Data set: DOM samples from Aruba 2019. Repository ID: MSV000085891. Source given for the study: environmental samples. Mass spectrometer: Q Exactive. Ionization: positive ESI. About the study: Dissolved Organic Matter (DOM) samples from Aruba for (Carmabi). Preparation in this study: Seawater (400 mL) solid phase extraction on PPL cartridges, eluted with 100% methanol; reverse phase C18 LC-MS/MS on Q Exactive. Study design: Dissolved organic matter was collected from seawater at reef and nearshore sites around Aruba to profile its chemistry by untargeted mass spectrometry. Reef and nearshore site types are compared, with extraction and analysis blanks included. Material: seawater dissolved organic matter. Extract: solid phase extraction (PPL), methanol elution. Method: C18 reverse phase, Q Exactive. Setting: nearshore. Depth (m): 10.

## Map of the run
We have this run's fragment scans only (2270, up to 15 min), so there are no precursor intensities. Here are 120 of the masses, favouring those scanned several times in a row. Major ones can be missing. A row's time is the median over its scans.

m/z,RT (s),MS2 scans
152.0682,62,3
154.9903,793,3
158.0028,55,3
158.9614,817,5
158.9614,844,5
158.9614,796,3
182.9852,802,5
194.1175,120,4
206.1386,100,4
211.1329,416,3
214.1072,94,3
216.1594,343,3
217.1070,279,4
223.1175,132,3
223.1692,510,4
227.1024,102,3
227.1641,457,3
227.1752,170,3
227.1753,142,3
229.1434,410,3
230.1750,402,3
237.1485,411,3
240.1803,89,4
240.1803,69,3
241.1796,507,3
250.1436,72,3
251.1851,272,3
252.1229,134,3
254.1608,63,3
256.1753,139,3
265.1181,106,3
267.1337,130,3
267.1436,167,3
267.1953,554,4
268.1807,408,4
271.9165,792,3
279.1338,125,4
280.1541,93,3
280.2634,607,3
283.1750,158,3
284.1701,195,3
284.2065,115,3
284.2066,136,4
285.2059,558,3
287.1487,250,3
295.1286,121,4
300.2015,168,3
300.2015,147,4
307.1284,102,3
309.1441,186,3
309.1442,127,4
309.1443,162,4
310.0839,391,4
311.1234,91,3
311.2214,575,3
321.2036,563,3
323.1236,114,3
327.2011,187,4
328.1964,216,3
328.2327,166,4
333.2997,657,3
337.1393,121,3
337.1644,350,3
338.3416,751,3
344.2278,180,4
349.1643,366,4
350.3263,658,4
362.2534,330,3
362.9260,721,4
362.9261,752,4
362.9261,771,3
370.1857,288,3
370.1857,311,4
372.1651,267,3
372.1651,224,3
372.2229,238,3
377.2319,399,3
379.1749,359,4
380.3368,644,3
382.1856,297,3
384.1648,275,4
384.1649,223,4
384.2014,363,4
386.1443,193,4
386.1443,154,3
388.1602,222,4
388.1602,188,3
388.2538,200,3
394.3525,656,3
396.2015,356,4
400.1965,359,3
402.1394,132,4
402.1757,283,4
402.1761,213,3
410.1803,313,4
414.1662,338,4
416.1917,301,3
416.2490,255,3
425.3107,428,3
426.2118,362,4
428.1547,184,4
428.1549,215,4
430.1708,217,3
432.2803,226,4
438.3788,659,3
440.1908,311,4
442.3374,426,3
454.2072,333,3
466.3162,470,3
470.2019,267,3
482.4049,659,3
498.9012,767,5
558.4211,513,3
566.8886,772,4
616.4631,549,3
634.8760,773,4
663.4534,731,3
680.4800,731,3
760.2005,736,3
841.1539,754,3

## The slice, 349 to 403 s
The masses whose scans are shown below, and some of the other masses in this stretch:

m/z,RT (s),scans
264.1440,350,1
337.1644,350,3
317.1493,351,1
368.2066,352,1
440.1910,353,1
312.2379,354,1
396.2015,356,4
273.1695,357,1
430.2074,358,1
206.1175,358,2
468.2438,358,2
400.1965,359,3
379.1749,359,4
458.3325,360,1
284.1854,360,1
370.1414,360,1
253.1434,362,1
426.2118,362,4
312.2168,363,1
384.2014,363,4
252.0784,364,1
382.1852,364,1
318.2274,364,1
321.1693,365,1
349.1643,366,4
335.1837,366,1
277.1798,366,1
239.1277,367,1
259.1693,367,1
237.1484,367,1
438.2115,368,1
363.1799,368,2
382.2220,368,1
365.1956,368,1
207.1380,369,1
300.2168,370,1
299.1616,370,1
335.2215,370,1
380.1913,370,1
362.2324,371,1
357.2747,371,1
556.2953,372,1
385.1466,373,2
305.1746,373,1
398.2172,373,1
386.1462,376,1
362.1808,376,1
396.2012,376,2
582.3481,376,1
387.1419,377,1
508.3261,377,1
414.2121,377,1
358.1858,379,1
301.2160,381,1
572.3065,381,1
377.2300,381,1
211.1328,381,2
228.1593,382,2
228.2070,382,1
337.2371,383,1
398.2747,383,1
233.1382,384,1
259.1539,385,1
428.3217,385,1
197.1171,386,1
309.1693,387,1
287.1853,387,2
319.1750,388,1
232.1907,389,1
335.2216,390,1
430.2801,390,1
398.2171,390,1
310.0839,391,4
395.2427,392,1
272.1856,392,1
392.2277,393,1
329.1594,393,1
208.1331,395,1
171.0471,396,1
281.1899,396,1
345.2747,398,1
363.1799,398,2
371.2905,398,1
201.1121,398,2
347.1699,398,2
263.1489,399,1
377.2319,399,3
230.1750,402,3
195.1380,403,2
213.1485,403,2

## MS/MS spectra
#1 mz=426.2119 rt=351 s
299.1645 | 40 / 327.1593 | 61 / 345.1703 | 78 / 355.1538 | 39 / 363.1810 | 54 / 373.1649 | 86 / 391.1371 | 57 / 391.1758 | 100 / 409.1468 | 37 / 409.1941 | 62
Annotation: C21H32NO8+; most likely C21H28O8 as [M+NH4]+. No structure assigned.
Peak assignments:
391.1758 C21H27O7+ (loss of H2O + NH3)
373.1649 C21H25O6+ (loss of 2 H2O + NH3)
363.1810 C20H27O6+ (loss of CH5NO2)
355.1538 C21H23O5+
345.1703 C20H25O5+
327.1593 C20H23O4+
299.1645 C19H23O3+

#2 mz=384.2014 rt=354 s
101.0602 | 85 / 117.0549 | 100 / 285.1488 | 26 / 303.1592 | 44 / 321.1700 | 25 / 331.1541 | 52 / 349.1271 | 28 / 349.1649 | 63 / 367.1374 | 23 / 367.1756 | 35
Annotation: C19H30NO7+; most likely C19H26O7 as [M+NH4]+. No structure assigned.
Peak assignments:
367.1756 C19H27O7+ (loss of NH3)
349.1649 C19H25O6+ (loss of H2O + NH3)
331.1541 C19H23O5+ (loss of 2 H2O + NH3)
321.1700 C18H25O5+ (loss of CH5NO2)
303.1592 C18H23O4+
285.1488 C18H21O3+
117.0549 C5H9O3+
101.0602 C5H9O2+

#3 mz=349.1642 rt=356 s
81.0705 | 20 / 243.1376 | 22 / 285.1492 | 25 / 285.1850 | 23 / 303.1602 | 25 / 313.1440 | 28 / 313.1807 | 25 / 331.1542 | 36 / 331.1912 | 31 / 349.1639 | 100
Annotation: Comes out with scan 2, and the two masses fit one molecule, C19H26O7, as [M+NH4]+ there and [M+H-H2O]+ here. So this ion is probably C19H25O6+.
Peak assignments:
349.1639 C19H25O6+ precursor
331.1542 C19H23O5+ (loss of H2O)
313.1440 C19H21O4+ (loss of 2 H2O)
303.1602 C18H23O4+ (loss of CH2O2)
285.1492 C18H21O3+ (loss of CH2O2 + H2O)
243.1376 C16H19O2+
81.0705 C6H9+

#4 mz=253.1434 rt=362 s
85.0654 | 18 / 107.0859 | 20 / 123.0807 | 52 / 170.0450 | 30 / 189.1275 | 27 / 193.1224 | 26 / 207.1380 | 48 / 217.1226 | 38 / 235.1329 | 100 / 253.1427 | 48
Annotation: The ion is C14H21O4+.
Peak assignments:
253.1427 C14H21O4+ precursor
235.1329 C14H19O3+ (loss of H2O)
217.1226 C14H17O2+ (loss of 2 H2O)
207.1380 C13H19O2+ (loss of CH2O2)
193.1224 C12H17O2+ (loss of C2H4O2)
189.1275 C13H17O+ (loss of CH2O2 + H2O)
123.0807 C8H11O+
107.0859 C8H11+
85.0654 C5H9O+

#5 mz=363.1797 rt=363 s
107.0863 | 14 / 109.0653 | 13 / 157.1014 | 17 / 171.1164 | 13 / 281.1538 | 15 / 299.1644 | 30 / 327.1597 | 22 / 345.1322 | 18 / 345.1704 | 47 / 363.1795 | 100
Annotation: The ion is C20H27O6+.
Peak assignments:
363.1795 C20H27O6+ precursor
345.1704 C20H25O5+ (loss of H2O)
327.1597 C20H23O4+ (loss of 2 H2O)
299.1644 C19H23O3+ (loss of CH2O2 + H2O)
281.1538 C19H21O2+
171.1164 C13H15+
157.1014 C12H13+
109.0653 C7H9O+
107.0863 C8H11+

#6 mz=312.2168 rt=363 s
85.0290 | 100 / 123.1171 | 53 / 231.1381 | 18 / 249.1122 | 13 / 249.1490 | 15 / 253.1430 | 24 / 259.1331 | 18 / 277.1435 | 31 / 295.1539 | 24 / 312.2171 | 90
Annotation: Ion formula probably C17H30NO4+. This ion alone may not settle the call.
Peak assignments:
312.2171 C17H30NO4+ precursor
253.1430 C14H21O4+ (loss of C3H9N)
249.1490 C15H21O3+
231.1381 C15H19O2+
123.1171 C9H15+
85.0290 C4H5O2+

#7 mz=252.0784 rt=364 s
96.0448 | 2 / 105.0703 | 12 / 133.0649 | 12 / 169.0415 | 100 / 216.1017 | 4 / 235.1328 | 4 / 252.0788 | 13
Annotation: Ion formula probably C13H15ClNO2+.
Peak assignments:
252.0788 C13H15ClNO2+ precursor
216.1017 C13H14NO2+ (loss of HCl)
169.0415 C9H10ClO+ (loss of C4H5NO)
133.0649 C9H9O+
105.0703 C8H9+

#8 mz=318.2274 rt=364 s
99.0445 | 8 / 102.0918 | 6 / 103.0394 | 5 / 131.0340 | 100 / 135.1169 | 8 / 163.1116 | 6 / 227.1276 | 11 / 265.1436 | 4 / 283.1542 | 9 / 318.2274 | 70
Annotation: The ion is C16H32NO5+. This ion alone may not settle the call.
Peak assignments:
318.2274 C16H32NO5+ precursor
163.1116 C11H15O+
135.1169 C10H15+
131.0340 C5H7O4+
103.0394 C4H7O3+
102.0918 C5H12NO+
99.0445 C5H7O2+

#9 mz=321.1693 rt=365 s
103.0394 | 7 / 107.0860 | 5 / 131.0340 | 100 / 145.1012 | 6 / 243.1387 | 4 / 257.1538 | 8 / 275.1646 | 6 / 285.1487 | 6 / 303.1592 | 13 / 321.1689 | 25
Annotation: The ion is C18H25O5+.
Peak assignments:
321.1689 C18H25O5+ precursor
303.1592 C18H23O4+ (loss of H2O)
285.1487 C18H21O3+ (loss of 2 H2O)
275.1646 C17H23O3+ (loss of CH2O2)
257.1538 C17H21O2+ (loss of CH2O2 + H2O)
243.1387 C16H19O2+ (loss of C2H6O3)
145.1012 C11H13+
131.0340 C5H7O4+
107.0860 C8H11+
103.0394 C4H7O3+

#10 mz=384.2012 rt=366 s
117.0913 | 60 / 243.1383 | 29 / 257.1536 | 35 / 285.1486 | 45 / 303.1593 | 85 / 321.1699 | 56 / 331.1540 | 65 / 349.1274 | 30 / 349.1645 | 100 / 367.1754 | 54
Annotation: C19H30NO7+; most likely C19H26O7 as [M+NH4]+. No structure assigned.
Peak assignments:
367.1754 C19H27O7+ (loss of NH3)
349.1645 C19H25O6+ (loss of H2O + NH3)
331.1540 C19H23O5+ (loss of 2 H2O + NH3)
321.1699 C18H25O5+ (loss of CH5NO2)
303.1593 C18H23O4+
285.1486 C18H21O3+
257.1536 C17H21O2+
243.1383 C16H19O2+
117.0913 C6H13O2+

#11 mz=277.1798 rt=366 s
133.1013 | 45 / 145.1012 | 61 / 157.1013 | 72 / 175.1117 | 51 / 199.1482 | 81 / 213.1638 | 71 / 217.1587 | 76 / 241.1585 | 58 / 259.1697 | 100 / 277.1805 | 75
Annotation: The ion is C17H25O3+.
Peak assignments:
277.1805 C17H25O3+ precursor
259.1697 C17H23O2+ (loss of H2O)
241.1585 C17H21O+ (loss of 2 H2O)
217.1587 C15H21O+ (loss of C2H4O2)
213.1638 C16H21+ (loss of CH2O2 + H2O)
199.1482 C15H19+ (loss of C2H6O3)
175.1117 C12H15O+
157.1013 C12H13+
145.1012 C11H13+
133.1013 C10H13+

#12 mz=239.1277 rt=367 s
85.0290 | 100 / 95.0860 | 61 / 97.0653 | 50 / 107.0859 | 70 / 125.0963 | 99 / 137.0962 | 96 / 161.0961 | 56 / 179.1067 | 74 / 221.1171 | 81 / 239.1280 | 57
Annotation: C13H19O4+; most likely C13H18O4 as [M+H]+. No structure assigned.
Peak assignments:
239.1280 C13H19O4+ precursor
221.1171 C13H17O3+ (loss of H2O)
179.1067 C11H15O2+ (loss of C2H4O2)
161.0961 C11H13O+ (loss of C2H6O3)
137.0962 C9H13O+
125.0963 C8H13O+
107.0859 C8H11+
97.0653 C6H9O+
95.0860 C7H11+
85.0290 C4H5O2+

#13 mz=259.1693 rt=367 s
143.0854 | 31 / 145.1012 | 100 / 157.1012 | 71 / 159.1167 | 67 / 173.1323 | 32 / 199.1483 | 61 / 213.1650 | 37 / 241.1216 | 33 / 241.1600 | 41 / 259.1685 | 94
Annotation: The ion is C17H23O2+.
Peak assignments:
259.1685 C17H23O2+ precursor
241.1600 C17H21O+ (loss of H2O)
213.1650 C16H21+ (loss of CH2O2)
199.1483 C15H19+ (loss of C2H4O2)
173.1323 C13H17+ (loss of C4H6O2)
159.1167 C12H15+
157.1012 C12H13+
145.1012 C11H13+
143.0854 C11H11+

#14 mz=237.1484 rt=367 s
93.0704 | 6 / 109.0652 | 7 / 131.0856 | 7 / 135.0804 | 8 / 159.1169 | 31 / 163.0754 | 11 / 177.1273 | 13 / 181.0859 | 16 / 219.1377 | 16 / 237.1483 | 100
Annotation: The ion is C14H21O3+.
Peak assignments:
237.1483 C14H21O3+ precursor
219.1377 C14H19O2+ (loss of H2O)
181.0859 C10H13O3+ (loss of C4H8)
177.1273 C12H17O+ (loss of C2H4O2)
163.0754 C10H11O2+ (loss of C4H10O)
159.1169 C12H15+ (loss of C2H6O3)
135.0804 C9H11O+
131.0856 C10H11+
109.0652 C7H9O+
93.0704 C7H9+

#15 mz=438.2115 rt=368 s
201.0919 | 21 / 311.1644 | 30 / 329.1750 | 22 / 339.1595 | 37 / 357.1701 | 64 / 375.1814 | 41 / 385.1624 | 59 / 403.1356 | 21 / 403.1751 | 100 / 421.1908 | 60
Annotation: C22H32NO8+; most likely C22H28O8 as [M+NH4]+. No structure assigned.
Peak assignments:
403.1751 C22H27O7+ (loss of H2O + NH3)
375.1814 C21H27O6+ (loss of CH5NO2)
357.1701 C21H25O5+
339.1595 C21H23O4+
329.1750 C20H25O4+
311.1644 C20H23O3+
201.0919 C13H13O2+

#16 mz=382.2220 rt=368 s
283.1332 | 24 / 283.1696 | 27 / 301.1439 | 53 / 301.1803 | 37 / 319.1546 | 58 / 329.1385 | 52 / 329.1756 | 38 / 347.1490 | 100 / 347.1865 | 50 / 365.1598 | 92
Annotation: C20H32NO6+; most likely C20H28O6 as [M+NH4]+. No structure assigned.
Peak assignments:
347.1865 C20H27O5+ (loss of H2O + NH3)
329.1756 C20H25O4+ (loss of 2 H2O + NH3)
319.1546 C18H23O5+
301.1803 C19H25O3+
301.1439 C18H21O4+
283.1696 C19H23O2+
283.1332 C18H19O3+

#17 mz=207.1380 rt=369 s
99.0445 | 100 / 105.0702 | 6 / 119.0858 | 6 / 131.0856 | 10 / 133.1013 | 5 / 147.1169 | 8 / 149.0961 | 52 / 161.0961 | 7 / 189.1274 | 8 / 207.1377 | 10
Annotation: The ion is C13H19O2+.
Peak assignments:
207.1377 C13H19O2+ precursor
189.1274 C13H17O+ (loss of H2O)
161.0961 C11H13O+ (loss of C2H6O)
149.0961 C10H13O+ (loss of C3H6O)
147.1169 C11H15+ (loss of C2H4O2)
133.1013 C10H13+ (loss of C3H6O2)
131.0856 C10H11+ (loss of C3H8O2)
119.0858 C9H11+ (loss of C4H8O2)
105.0702 C8H9+
99.0445 C5H7O2+

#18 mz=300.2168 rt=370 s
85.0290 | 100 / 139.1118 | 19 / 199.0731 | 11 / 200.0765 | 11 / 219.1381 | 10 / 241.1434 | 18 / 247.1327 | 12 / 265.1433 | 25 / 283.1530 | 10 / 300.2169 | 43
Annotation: [M+H]+ of CAR 9:1, C16H29NO4 (rule-based lipid annotation).
Peak assignments:
300.2169 C16H30NO4+ precursor
241.1434 C13H21O4+ (loss of C3H9N)
219.1381 C14H19O2+
139.1118 C9H15O+
85.0290 C4H5O2+

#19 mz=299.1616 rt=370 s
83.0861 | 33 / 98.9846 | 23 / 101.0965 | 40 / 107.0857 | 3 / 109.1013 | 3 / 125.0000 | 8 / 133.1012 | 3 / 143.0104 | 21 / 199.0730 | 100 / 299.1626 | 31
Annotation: [M+H]+ of C12H27O6P. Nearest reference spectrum Bis(2-butoxyethyl) hydrogen phosphate, CCCCOCCOP(=O)(O)OCCOCCCC; the fit is partial, so an isomer is as likely.
Peak assignments:
299.1626 C12H28O6P+ precursor
199.0730 C6H16O5P+
143.0104 C2H8O5P+
101.0965 C6H13O+
98.9846 H4O4P+
83.0861 C6H11+

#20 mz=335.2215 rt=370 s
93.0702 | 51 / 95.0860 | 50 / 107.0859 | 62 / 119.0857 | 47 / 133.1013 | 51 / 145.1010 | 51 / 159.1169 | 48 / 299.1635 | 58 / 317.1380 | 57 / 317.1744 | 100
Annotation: The ion is C20H31O4+.
Peak assignments:
159.1169 C12H15+
145.1010 C11H13+
133.1013 C10H13+
119.0857 C9H11+
107.0859 C8H11+
95.0860 C7H11+
93.0702 C7H9+

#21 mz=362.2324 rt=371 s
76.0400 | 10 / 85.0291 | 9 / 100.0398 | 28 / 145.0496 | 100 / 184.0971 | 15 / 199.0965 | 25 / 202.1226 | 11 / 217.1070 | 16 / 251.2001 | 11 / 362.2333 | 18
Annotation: The ion is C21H32NO4+.
Peak assignments:
362.2333 C21H32NO4+ precursor
251.2001 C16H27O2+
202.1226 C13H16NO+
199.0965 C10H15O4+
184.0971 C9H14NO3+
145.0496 C6H9O4+
100.0398 C4H6NO2+
85.0291 C4H5O2+
76.0400 C2H6NO2+

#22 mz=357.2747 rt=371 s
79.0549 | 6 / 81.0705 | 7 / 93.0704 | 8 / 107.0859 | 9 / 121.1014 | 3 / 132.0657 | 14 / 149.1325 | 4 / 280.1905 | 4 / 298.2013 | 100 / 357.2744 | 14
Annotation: Neutral losses: C3H9N to 298.2013. Candidate ion formulas, none certain: C19H37N2O4+ 0.75. The first would be C19H36N2O4 as [M+H]+. Assuming C19H37N2O4+: peaks explained: 298.2013 C16H28NO4+, 280.1905 C16H26NO3+, 149.1325 C11H17+, 132.0657 C5H10NO3+, 107.0859 C8H11+, 93.0704 C7H9+, 81.0705 C6H9+, 79.0549 C6H7+.

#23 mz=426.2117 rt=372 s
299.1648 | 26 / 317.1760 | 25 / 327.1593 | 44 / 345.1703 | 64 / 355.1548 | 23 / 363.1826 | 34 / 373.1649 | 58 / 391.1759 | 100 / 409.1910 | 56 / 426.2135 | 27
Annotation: C21H32NO8+; most likely C21H28O8 as [M+NH4]+. No structure assigned.
Peak assignments:
426.2135 C21H32NO8+ precursor
391.1759 C21H27O7+ (loss of H2O + NH3)
373.1649 C21H25O6+ (loss of 2 H2O + NH3)
355.1548 C21H23O5+
345.1703 C20H25O5+
327.1593 C20H23O4+
317.1760 C19H25O4+
299.1648 C19H23O3+

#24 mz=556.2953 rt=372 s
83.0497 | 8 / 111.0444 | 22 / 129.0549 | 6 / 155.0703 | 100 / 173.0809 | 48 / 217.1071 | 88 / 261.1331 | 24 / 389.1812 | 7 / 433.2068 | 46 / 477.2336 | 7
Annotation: C24H46NO13+; most likely C24H42O13 as [M+NH4]+. No structure assigned.
Possible structures for C24H42O13 [M+NH4]+ (probability):
O=C(CCCCC(=O)OCCOCCOC(=O)CCCCC(=O)OCCOCCO)OCCOCCO (in silico): 0.18
not listed: 0.82
Peak assignments:
477.2336 C22H37O11+
261.1331 C12H21O6+
217.1071 C10H17O5+
173.0809 C8H13O4+
155.0703 C8H11O3+
129.0549 C6H9O3+
111.0444 C6H7O2+
83.0497 C5H7O+

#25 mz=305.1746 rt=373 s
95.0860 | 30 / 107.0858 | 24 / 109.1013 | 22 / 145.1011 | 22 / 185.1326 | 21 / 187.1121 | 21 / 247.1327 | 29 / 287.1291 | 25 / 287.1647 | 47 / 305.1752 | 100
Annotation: The ion is C18H25O4+.
Peak assignments:
305.1752 C18H25O4+ precursor
287.1647 C18H23O3+ (loss of H2O)
247.1327 C15H19O3+ (loss of C3H6O)
187.1121 C13H15O+
185.1326 C14H17+
145.1011 C11H13+
109.1013 C8H13+
107.0858 C8H11+
95.0860 C7H11+

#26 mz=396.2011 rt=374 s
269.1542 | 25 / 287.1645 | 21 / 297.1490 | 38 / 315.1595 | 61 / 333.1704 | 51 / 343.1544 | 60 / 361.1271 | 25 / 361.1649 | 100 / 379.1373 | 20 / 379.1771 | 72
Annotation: C20H30NO7+; most likely C20H26O7 as [M+NH4]+. No structure assigned.
Peak assignments:
361.1649 C20H25O6+ (loss of H2O + NH3)
343.1544 C20H23O5+ (loss of 2 H2O + NH3)
333.1704 C19H25O5+ (loss of CH5NO2)
315.1595 C19H23O4+
297.1490 C19H21O3+
287.1645 C18H23O3+
269.1542 C18H21O2+

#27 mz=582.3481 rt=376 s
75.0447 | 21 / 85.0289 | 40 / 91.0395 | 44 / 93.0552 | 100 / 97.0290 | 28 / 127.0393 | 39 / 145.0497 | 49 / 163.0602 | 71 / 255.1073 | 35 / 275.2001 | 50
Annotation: C27H52NO12+; most likely C27H48O12 as [M+NH4]+. No structure assigned.
Peak assignments:
275.2001 C18H27O2+
255.1073 C9H19O8+
163.0602 C6H11O5+
145.0497 C6H9O4+
127.0393 C6H7O3+
97.0290 C5H5O2+
93.0552 C3H9O3+
91.0395 C3H7O3+
85.0289 C4H5O2+
75.0447 C3H7O2+

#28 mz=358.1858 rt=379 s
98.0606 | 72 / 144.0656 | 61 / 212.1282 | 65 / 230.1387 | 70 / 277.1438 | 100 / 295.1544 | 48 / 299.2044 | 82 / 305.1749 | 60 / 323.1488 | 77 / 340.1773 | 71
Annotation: The ion is C17H28NO7+.
Peak assignments:
323.1488 C17H23O6+ (loss of H2O + NH3)
295.1544 C16H23O5+ (loss of CH5NO2)
277.1438 C16H21O4+
230.1387 C11H20NO4+
212.1282 C11H18NO3+
144.0656 C6H10NO3+
98.0606 C5H8NO+

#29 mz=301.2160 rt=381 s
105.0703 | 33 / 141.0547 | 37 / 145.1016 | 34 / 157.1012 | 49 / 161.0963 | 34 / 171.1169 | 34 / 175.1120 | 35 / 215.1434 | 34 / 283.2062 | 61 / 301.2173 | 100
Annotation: The ion is C20H29O2+.
Peak assignments:
301.2173 C20H29O2+ precursor
283.2062 C20H27O+ (loss of H2O)
215.1434 C15H19O+ (loss of C5H10O)
175.1120 C12H15O+
171.1169 C13H15+
161.0963 C11H13O+
157.1012 C12H13+
145.1016 C11H13+
105.0703 C8H9+

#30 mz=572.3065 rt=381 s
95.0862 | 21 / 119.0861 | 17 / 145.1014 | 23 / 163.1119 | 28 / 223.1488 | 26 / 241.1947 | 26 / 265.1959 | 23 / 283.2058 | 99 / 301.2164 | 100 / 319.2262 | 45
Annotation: C28H46NO11+; most likely C28H42O11 as [M+NH4]+. No structure assigned.
Peak assignments:
301.2164 C20H29O2+
283.2058 C20H27O+
265.1959 C20H25+
241.1947 C18H25+
223.1488 C17H19+
163.1119 C11H15O+
145.1014 C11H13+
119.0861 C9H11+
95.0862 C7H11+

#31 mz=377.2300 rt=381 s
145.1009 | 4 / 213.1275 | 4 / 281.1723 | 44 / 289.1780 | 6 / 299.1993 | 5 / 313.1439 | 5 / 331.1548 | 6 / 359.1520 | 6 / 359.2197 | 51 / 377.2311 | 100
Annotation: Ion formula probably C20H34NaO5+.
Peak assignments:
377.2311 C20H34NaO5+ precursor
359.2197 C20H32NaO4+ (loss of H2O)
299.1993 C18H28NaO2+ (loss of C2H6O3)
289.1780 C16H26NaO3+ (loss of C4H8O2)
281.1723 C14H26NaO4+ (loss of C6H8O)
145.1009 C11H13+

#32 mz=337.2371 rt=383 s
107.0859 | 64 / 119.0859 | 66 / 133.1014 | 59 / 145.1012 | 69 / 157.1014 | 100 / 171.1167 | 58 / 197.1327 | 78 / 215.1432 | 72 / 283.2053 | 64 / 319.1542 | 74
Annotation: C20H33O4+; most likely C20H32O4 as [M+H]+. No structure assigned.
Peak assignments:
283.2053 C20H27O+ (loss of 3 H2O)
171.1167 C13H15+
157.1014 C12H13+
145.1012 C11H13+
133.1014 C10H13+
119.0859 C9H11+
107.0859 C8H11+

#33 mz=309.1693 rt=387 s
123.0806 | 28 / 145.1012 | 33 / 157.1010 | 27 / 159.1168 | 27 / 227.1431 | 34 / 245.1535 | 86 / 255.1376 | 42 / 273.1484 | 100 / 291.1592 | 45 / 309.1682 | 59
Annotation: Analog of 5,8-Dihydroxy-3,5,8-trimethyl-4a,5,6,7,7a,8,9,9a-octahydroazuleno[6,5-b]furan-2(4H)-one (CC1=C2CC3C(CCC3(C)O)C(C)(O)CC2OC1=O); mass difference +42.0106, +C2H2O. Likely C17H24O5, observed as [M+H]+. The scaffold is a hypothesis.
Peak assignments:
309.1682 C17H25O5+ precursor
291.1592 C17H23O4+ (loss of H2O)
273.1484 C17H21O3+ (loss of 2 H2O)
255.1376 C17H19O2+ (loss of 3 H2O)
245.1535 C16H21O2+ (loss of CH2O2 + H2O)
227.1431 C16H19O+
159.1168 C12H15+
157.1010 C12H13+
145.1012 C11H13+
123.0806 C8H11O+

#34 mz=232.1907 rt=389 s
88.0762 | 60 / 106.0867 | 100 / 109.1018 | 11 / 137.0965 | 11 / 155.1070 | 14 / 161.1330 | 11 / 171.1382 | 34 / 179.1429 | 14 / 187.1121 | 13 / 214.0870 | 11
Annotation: The ion is C12H26NO3+.
Peak assignments:
179.1429 C12H19O+ (loss of 2 H2O + NH3)
171.1382 C10H19O2+ (loss of C2H7NO)
161.1330 C12H17+
155.1070 C9H15O2+
137.0965 C9H13O+
109.1018 C8H13+
106.0867 C4H12NO2+
88.0762 C4H10NO+

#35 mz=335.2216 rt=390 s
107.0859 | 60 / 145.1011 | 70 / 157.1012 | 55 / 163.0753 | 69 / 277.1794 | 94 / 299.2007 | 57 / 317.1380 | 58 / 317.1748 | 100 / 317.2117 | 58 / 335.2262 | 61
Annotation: C20H31O4+; most likely C20H30O4 as [M+H]+. No structure assigned.
Possible structures for C20H30O4 [M+H]+ (probability):
CC(C)C1(O)C=C2C(=O)CC3C(C)(C(=O)O)CCCC3(C)C2CC1: 0.07
C=C1CC=C2C(C=C(C)CCC3OC3(C)CCC1O)OCC2(C)O: 0.03
not listed: 0.90
Peak assignments:
335.2262 C20H31O4+ precursor
317.2117 C20H29O3+ (loss of H2O)
299.2007 C20H27O2+ (loss of 2 H2O)
277.1794 C17H25O3+ (loss of C3H6O)
163.0753 C10H11O2+
157.1012 C12H13+
145.1011 C11H13+
107.0859 C8H11+

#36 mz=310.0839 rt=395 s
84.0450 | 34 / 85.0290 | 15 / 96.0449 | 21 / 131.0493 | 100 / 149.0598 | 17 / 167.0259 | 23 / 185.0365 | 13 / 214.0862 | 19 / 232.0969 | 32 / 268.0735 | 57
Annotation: Ion formula probably C15H17ClNO4+.
Peak assignments:
268.0735 C13H15ClNO3+ (loss of C2H2O)
232.0969 C13H14NO3+ (loss of C2H3ClO)
214.0862 C13H12NO2+ (loss of C2H5ClO2)
185.0365 C9H10ClO2+
167.0259 C9H8ClO+
149.0598 C9H9O2+
131.0493 C9H7O+
96.0449 C5H6NO+
85.0290 C4H5O2+
84.0450 C4H6NO+

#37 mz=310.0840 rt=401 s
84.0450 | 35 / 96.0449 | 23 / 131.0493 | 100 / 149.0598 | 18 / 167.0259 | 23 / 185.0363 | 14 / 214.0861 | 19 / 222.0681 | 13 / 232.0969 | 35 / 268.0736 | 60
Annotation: Ion formula probably C15H17ClNO4+.
Peak assignments:
268.0736 C13H15ClNO3+ (loss of C2H2O)
232.0969 C13H14NO3+ (loss of C2H3ClO)
222.0681 C12H13ClNO+ (loss of C3H4O3)
214.0861 C13H12NO2+ (loss of C2H5ClO2)
185.0363 C9H10ClO2+
167.0259 C9H8ClO+
149.0598 C9H9O2+
131.0493 C9H7O+
96.0449 C5H6NO+
84.0450 C4H6NO+

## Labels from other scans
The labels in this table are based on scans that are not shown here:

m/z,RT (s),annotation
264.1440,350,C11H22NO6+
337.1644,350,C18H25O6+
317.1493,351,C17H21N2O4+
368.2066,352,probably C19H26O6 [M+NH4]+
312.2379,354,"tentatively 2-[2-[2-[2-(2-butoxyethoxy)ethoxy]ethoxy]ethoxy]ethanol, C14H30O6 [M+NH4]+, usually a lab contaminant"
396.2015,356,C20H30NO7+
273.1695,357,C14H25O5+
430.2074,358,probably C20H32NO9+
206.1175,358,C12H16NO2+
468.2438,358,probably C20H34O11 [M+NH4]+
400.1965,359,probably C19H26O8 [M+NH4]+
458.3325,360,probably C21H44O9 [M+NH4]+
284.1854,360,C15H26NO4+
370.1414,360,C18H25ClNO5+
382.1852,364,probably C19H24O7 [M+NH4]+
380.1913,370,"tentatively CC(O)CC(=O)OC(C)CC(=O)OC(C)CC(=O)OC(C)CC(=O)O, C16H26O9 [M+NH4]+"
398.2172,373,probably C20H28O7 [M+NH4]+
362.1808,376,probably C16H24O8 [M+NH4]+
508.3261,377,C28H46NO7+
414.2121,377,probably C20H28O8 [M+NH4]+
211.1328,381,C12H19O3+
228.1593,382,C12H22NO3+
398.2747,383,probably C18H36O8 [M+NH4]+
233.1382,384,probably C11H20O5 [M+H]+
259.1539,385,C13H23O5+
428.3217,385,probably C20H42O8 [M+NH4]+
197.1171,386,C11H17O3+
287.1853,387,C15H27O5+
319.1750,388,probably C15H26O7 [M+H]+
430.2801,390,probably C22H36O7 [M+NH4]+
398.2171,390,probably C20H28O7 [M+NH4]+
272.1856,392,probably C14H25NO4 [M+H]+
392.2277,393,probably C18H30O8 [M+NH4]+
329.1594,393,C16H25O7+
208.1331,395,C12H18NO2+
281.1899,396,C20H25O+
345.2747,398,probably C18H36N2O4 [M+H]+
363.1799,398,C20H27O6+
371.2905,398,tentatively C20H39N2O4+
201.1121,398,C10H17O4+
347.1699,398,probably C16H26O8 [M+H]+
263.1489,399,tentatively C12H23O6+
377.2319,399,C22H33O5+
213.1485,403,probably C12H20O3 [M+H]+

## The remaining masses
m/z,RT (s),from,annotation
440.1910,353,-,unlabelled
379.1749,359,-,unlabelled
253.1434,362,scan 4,C14H21O4+
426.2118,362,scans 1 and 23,probably C21H28O8 [M+NH4]+
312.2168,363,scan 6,tentatively C17H30NO4+
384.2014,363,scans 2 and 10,probably C19H26O7 [M+NH4]+
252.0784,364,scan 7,tentatively C13H15ClNO2+
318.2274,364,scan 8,probably C16H32NO5+
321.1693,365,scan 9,C18H25O5+
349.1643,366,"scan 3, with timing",probably [M+H-H2O]+ of the molecule that gives 384.2014 (C19H26O7)
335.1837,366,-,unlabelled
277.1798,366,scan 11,C17H25O3+
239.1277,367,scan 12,probably C13H18O4 [M+H]+
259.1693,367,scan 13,C17H23O2+
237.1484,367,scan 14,C14H21O3+
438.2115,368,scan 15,probably C22H28O8 [M+NH4]+
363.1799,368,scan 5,C20H27O6+
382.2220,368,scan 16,probably C20H28O6 [M+NH4]+
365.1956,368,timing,probably [M+H]+ of the molecule that gives 382.2220 (C20H28O6)
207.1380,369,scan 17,C13H19O2+
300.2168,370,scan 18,"CAR 9:1, C16H29NO4 [M+H]+"
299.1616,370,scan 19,"tentatively Bis(2-butoxyethyl) hydrogen phosphate or an isomer, C12H27O6P [M+H]+, usually a lab contaminant"
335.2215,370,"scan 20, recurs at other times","C20H31O4+ (perhaps background, or a peak's tail)"
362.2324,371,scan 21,C21H32NO4+
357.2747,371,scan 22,unlabelled
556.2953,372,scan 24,probably C24H42O13 [M+NH4]+
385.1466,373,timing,probably [M+Na]+ of the molecule that gives 380.1913 (C16H26O9)
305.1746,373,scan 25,C18H25O4+
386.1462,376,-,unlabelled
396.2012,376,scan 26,probably C20H26O7 [M+NH4]+
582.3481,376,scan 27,probably C27H48O12 [M+NH4]+
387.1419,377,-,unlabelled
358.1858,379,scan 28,C17H28NO7+
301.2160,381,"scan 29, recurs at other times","C20H29O2+ (perhaps background, or a peak's tail)"
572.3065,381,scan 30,probably C28H42O11 [M+NH4]+
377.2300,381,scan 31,tentatively C20H34NaO5+
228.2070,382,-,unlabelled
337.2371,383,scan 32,probably C20H32O4 [M+H]+
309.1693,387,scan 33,probably C17H24O5 [M+H]+
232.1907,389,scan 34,C12H26NO3+
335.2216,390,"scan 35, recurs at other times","probably C20H30O4 [M+H]+ (perhaps background, or a peak's tail)"
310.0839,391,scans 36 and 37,tentatively C15H17ClNO4+
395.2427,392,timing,probably [M+H-H2O]+ of the molecule that gives 430.2801 (C22H36O7)
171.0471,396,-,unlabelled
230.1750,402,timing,probably [M+NH4]+ of the molecule that gives 213.1485 (C12H20O3)
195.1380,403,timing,probably [M+H-H2O]+ of the molecule that gives 213.1485 (C12H20O3)

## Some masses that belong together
- At 363 s, 2 masses probably come from one molecule, C19H26O7: 384.2014 [M+NH4]+ and 349.1643 [M+H-H2O]+.
- At 368 s, 2 masses probably come from one molecule, C20H28O6: 382.2220 [M+NH4]+ and 365.1956 [M+H]+.
- At 370 s, 2 masses probably come from one molecule, tentatively CC(O)CC(=O)OC(C)CC(=O)OC(C)CC(=O)OC(C)CC(=O)O (C16H26O9): 380.1913 [M+NH4]+ and 385.1466 [M+Na]+.
- At 390 s, 2 masses probably come from one molecule, C22H36O7: 430.2801 [M+NH4]+ and 395.2427 [M+H-H2O]+.
- At 403 s, 3 masses probably come from one molecule, C12H20O3: 213.1485 [M+H]+, 230.1750 [M+NH4]+ and 195.1380 [M+H-H2O]+.